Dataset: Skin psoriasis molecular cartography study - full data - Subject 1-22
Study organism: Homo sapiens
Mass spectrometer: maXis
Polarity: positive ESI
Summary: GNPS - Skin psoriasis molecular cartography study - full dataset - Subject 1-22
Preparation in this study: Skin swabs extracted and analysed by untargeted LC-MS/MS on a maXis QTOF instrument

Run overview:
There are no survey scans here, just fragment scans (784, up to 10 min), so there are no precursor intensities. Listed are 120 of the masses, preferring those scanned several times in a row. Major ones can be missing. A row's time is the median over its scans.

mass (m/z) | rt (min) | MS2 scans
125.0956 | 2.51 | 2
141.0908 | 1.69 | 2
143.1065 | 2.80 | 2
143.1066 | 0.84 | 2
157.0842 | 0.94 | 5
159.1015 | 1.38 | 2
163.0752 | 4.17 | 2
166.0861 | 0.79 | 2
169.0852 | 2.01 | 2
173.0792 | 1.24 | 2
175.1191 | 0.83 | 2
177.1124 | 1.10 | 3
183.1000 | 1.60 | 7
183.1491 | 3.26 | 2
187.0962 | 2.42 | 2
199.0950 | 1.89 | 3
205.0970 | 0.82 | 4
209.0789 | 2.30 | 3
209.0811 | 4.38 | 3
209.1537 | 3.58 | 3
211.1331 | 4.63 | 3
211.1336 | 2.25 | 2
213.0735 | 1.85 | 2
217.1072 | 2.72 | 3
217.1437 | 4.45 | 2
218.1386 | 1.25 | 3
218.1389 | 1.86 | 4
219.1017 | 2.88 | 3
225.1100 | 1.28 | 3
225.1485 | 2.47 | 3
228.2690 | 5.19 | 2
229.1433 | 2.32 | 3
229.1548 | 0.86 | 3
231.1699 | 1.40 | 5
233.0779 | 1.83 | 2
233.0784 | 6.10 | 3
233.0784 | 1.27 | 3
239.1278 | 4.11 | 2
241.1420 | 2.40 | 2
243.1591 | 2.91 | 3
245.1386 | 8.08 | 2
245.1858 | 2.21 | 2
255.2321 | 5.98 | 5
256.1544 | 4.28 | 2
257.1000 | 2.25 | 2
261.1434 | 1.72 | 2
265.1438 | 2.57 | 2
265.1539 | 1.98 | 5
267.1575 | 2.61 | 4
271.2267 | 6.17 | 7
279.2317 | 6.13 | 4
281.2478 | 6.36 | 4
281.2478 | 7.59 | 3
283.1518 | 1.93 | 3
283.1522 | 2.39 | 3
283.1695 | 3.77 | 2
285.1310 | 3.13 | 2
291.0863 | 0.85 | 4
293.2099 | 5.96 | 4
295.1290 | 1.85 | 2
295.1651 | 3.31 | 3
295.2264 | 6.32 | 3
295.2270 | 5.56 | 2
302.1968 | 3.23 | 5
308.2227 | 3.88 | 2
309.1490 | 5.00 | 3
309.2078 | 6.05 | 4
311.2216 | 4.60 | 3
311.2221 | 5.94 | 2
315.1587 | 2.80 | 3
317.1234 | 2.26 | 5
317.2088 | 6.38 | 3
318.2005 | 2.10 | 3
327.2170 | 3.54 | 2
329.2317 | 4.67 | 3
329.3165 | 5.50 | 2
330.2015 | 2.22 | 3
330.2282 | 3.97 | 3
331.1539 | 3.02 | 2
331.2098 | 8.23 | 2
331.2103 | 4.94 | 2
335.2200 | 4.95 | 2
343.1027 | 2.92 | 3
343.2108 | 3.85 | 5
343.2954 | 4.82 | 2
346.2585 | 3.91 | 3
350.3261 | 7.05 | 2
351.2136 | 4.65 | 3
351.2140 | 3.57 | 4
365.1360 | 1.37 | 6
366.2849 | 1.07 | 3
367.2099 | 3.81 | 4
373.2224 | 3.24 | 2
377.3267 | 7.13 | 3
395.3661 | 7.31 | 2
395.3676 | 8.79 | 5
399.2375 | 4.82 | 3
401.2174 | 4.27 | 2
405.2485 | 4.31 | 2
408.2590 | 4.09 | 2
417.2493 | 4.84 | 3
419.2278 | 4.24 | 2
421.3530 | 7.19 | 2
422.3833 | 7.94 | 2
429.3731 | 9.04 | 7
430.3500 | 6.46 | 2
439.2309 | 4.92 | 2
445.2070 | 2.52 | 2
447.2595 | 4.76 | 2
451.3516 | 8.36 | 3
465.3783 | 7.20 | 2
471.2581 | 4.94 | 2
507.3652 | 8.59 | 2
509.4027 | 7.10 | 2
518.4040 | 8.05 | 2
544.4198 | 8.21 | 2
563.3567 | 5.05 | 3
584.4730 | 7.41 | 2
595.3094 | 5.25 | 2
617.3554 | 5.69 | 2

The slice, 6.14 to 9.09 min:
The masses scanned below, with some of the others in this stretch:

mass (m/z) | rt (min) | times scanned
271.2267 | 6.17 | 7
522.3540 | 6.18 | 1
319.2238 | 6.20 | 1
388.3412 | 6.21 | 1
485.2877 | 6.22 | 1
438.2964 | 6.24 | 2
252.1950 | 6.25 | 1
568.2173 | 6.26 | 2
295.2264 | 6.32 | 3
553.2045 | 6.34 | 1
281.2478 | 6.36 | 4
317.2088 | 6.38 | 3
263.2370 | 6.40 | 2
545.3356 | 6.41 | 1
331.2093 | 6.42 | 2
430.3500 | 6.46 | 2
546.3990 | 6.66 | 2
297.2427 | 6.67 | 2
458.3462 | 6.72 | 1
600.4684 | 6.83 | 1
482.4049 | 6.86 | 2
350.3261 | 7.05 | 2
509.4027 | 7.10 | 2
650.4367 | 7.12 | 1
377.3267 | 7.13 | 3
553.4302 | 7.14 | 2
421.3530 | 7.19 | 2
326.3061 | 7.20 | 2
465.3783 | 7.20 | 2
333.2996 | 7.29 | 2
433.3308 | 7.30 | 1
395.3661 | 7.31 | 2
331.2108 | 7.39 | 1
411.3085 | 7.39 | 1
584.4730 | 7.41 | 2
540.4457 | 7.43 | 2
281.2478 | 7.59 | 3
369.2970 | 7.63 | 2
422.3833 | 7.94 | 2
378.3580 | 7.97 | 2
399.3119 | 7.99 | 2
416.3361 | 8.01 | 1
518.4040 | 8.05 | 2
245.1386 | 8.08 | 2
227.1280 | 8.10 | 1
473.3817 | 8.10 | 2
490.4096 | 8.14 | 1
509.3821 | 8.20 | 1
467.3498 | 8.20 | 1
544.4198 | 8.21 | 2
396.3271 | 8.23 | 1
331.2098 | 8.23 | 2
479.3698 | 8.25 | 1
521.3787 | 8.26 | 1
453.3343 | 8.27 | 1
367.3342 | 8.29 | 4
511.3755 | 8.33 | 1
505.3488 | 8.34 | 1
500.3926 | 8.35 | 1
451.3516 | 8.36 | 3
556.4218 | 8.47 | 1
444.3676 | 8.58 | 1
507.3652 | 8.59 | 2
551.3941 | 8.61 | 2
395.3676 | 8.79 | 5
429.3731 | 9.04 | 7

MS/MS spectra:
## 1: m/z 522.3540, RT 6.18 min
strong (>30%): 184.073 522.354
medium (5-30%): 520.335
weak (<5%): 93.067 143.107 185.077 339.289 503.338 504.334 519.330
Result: Ion formula C26H53NO7P+; adduct and structure open. Class: Glycerophospholipids.
Fragment ions:
  522.354: C26H53NO7P+ (precursor)
  184.073: C5H15NO4P+

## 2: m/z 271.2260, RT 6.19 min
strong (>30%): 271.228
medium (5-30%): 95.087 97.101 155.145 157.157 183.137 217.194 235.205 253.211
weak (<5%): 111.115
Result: Ion formula C16H31O3+; adduct and structure open.

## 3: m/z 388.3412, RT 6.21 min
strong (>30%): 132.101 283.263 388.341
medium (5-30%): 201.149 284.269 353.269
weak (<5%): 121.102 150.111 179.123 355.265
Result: Best ion formula, uncertain: C22H46NO4+. Class: Fatty Acyls.
Fragment ions:
  388.341: C22H46NO4+ (precursor)
  283.263: C18H35O2+
  201.149: C11H21O3+
  132.101: C6H14NO2+
  121.102: C9H13+

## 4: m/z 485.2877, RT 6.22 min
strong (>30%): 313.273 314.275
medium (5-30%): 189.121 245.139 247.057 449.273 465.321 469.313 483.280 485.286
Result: Likely the lipid LPG 16:0 (C22H45O9P, [M+H]+).
Fragment ions:
  485.286: C22H46O9P+ (precursor)
  313.273: C19H37O3+
  247.057: C6H16O8P+
  245.139: C12H21O5+

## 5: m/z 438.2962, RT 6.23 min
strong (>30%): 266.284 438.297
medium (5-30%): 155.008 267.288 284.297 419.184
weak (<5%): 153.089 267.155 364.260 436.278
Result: Likely the lipid LPE O-16:1 (C21H44NO6P, [M+H]+).
Fragment ions:
  438.297: C21H45NO6P+ (precursor)
  364.260: C18H39NO4P+ (loss of C3H6O2)
  266.284: C18H36N+

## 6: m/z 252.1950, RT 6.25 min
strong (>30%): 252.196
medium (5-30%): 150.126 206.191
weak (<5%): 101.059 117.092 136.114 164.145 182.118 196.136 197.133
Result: Ion formula C15H26NO2+; adduct and structure open.

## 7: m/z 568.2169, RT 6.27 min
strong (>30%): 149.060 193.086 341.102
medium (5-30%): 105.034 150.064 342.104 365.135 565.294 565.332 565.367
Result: Likely formula C30H30O10 ([M+NH4]+, ion C30H34NO10+). Class: Benzene and substituted derivatives. This scan alone may not settle the call.
Fragment ions:
  341.102: C19H17O6+
  193.086: C11H13O3+
  149.060: C9H9O2+
  105.034: C7H5O+
Ranked candidates for C30H30O10 [M+NH4]+:
  O=C(OCCOCCOC(=O)c1ccccc1C(=O)OCCOCCOC(=O)c1ccccc1)c1ccccc1 (in silico), p=14%
  O=C(OCCOCCOC(=O)c1ccc(C(=O)OCCOCCOC(=O)c2ccccc2)cc1)c1ccccc1 (in silico), p=5%
  none of these, p=81%

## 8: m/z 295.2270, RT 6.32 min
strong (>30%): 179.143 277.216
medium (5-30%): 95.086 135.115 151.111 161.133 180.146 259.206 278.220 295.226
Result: Tentative: FA 18:3;O (C18H30O3, [M+H]+). Belongs to fatty acid.
Fragment ions:
  295.226: C18H31O3+ (precursor)
  277.216: C18H29O2+ (loss of H2O)
  259.206: C18H27O+ (loss of 2 H2O)
  179.143: C12H19O+
  161.133: C12H17+
  151.111: C10H15O+
  95.086: C7H11+

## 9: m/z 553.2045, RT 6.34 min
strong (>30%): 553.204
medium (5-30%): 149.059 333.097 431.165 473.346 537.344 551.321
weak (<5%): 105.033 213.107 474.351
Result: Best ion formula, uncertain: C28H34NaO10+.

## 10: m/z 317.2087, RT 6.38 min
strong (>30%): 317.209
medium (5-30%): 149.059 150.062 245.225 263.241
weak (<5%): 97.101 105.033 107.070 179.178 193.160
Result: Elutes with scan 8, and together they fit one molecule, C18H30O3, as [M+H]+ there and [M+Na]+ here. Going by this scan only: Best ion formula, uncertain: C20H29O3+. This scan alone may not settle the call.
Fragment ions:
  317.209: C20H29O3+ (precursor)
  245.225: C18H29+ (loss of C2O3)
  193.160: C13H21O+
  179.178: C13H23+
  149.059: C9H9O2+
  107.070: C4H11O3+
  105.033: C7H5O+
  97.101: C7H13+

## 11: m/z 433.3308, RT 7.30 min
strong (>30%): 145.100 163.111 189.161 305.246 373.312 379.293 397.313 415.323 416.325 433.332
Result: Ion formula C27H45O4+; adduct and structure open.
Fragment ions:
  433.332: C27H45O4+ (precursor)
  415.323: C27H43O3+ (loss of H2O)
  397.313: C27H41O2+ (loss of 2 H2O)
  373.312: C25H41O2+ (loss of C2H4O2)
  305.246: C20H33O2+
  163.111: C11H15O+
  145.100: C11H13+

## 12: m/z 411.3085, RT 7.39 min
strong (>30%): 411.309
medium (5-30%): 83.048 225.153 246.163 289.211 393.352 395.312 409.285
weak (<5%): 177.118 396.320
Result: Unassigned.

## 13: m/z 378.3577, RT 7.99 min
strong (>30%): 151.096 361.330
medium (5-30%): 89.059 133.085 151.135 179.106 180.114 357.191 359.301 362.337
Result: Likely formula C21H44O4 ([M+NH4]+, ion C21H48NO4+).
Fragment ions:
  361.330: C21H45O4+ (loss of NH3)
  151.096: C6H15O4+

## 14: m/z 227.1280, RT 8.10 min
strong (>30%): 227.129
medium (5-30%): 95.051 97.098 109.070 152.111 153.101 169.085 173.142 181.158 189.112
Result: Best ion formula, uncertain: C12H19O4+. This spectrum alone may not be enough to confirm it.

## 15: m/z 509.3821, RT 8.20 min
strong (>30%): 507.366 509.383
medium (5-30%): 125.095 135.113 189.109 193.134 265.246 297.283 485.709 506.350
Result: Best ion formula, uncertain: C30H53O6+.

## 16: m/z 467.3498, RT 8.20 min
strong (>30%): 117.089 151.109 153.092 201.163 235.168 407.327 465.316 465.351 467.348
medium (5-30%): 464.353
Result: Best ion formula, uncertain: C31H47O3+. This scan alone may not settle the call. Some main peaks are unassigned, so the spectrum may be mixed.

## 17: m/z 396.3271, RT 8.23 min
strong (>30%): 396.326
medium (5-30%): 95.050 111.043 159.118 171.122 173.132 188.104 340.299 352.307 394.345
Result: Small ions: 159.118 C12H15+, 95.050 C6H7O+.

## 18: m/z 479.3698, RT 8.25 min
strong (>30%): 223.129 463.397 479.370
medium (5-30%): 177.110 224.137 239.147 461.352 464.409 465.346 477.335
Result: Best ion formula, uncertain: C29H51O5+. This scan alone may not settle the call.

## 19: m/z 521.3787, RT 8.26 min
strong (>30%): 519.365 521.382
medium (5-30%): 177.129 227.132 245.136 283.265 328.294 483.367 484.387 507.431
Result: Unassigned.

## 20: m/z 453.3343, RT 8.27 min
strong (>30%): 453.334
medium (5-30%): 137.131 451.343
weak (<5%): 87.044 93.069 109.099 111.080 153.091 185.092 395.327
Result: Best ion formula, uncertain: C30H45O3+. This scan alone may not settle the call.

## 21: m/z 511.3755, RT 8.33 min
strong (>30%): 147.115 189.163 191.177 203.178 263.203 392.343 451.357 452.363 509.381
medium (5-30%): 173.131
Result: Neutral losses: C2H4O2 to 451.357.

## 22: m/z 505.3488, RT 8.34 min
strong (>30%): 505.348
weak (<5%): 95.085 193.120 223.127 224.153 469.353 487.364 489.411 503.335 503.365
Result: Ion formula C28H50NaO6+; adduct and structure open. Another ion of the same compound would help confirm this.

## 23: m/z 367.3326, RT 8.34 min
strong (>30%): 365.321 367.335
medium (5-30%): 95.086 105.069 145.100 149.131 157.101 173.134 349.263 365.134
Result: Best ion formula, uncertain: C27H43+. This scan alone may not settle the call.

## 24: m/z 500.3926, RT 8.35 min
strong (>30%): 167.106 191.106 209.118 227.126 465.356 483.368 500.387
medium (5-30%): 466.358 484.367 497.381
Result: Best ion formula, uncertain: C28H54NO6+. This scan alone may not settle the call.
Fragment ions:
  483.368: C28H51O6+ (loss of NH3)
  465.356: C28H49O5+ (loss of H2O + NH3)
  209.118: C12H17O3+
  191.106: C12H15O2+
  167.106: C10H15O2+

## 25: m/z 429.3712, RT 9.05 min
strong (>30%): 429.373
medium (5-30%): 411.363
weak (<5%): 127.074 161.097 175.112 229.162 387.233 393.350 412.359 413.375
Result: Ion formula C29H49O2+; adduct and structure open.
Fragment ions:
  429.373: C29H49O2+ (precursor)
  411.363: C29H47O+ (loss of H2O)
  393.350: C29H45+ (loss of 2 H2O)
  175.112: C12H15O+
  161.097: C11H13O+
  127.074: C7H11O2+

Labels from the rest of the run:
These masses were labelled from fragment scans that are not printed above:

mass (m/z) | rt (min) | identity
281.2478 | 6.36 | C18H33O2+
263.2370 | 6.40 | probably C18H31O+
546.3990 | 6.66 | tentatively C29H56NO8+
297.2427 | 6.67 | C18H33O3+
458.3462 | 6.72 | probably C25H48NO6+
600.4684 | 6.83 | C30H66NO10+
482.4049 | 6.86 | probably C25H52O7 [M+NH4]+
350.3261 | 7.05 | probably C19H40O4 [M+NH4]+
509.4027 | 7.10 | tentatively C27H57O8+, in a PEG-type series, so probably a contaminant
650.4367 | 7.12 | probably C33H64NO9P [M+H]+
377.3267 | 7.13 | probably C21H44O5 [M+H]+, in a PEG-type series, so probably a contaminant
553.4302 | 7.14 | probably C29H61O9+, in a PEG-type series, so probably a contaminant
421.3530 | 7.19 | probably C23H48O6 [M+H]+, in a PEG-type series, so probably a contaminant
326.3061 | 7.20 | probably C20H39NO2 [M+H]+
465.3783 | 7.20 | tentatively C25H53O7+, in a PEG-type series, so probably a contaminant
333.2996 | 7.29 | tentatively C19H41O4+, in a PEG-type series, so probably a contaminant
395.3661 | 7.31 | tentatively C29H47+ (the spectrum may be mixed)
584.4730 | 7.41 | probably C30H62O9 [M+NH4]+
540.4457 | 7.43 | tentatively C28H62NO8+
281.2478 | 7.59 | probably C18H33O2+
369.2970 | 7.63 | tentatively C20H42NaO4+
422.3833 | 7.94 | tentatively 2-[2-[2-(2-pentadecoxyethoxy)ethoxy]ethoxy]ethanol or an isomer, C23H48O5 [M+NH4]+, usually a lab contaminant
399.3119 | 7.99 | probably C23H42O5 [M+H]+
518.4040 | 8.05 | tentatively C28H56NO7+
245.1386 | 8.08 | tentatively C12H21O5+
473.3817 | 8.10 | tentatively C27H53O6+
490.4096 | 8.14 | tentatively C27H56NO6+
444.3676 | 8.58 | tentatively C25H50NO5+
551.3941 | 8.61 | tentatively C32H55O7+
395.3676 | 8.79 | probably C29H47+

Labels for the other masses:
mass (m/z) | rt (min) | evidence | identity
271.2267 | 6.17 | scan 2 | probably C16H31O3+
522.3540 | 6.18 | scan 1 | C26H53NO7P+
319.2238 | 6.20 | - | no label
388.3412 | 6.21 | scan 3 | tentatively C22H46NO4+
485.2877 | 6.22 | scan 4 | likely LPG 16:0, C22H45O9P [M+H]+
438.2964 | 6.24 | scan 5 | likely LPE O-16:1, C21H44NO6P [M+H]+
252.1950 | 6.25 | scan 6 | probably C15H26NO2+
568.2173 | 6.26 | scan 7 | probably C30H30O10 [M+NH4]+
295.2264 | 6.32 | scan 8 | tentatively FA 18:3;O or an isomer, C18H30O3 [M+H]+
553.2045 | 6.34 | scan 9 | tentatively C28H34NaO10+
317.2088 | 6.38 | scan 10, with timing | tentatively C20H29O3+, though it may just be [M+Na]+ of the molecule that gives 295.2264 (tentatively FA 18:3;O or an isomer)
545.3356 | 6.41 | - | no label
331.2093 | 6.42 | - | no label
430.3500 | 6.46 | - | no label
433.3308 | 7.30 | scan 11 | C27H45O4+
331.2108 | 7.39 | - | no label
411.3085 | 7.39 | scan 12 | no label
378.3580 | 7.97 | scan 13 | probably C21H44O4 [M+NH4]+
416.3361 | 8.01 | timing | probably [M+NH4]+ of the molecule that gives 399.3119 (C23H42O5)
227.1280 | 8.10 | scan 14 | tentatively C12H19O4+
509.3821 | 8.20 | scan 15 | tentatively C30H53O6+
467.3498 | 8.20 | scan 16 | tentatively C31H47O3+ (the spectrum may be mixed)
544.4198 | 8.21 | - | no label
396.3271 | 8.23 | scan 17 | no label
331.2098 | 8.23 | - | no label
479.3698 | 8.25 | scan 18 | tentatively C29H51O5+
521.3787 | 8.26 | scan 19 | no label
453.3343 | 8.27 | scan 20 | tentatively C30H45O3+
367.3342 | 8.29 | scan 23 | tentatively C27H43+
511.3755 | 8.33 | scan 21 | no label
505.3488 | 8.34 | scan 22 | probably C28H50NaO6+
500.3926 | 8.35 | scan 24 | tentatively C28H54NO6+
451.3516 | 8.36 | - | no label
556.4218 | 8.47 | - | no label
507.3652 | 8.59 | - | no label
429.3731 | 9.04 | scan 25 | C29H49O2+

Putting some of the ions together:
- At 7.99 min, 2 masses probably come from one molecule, C23H42O5: 399.3119 [M+H]+ and 416.3361 [M+NH4]+.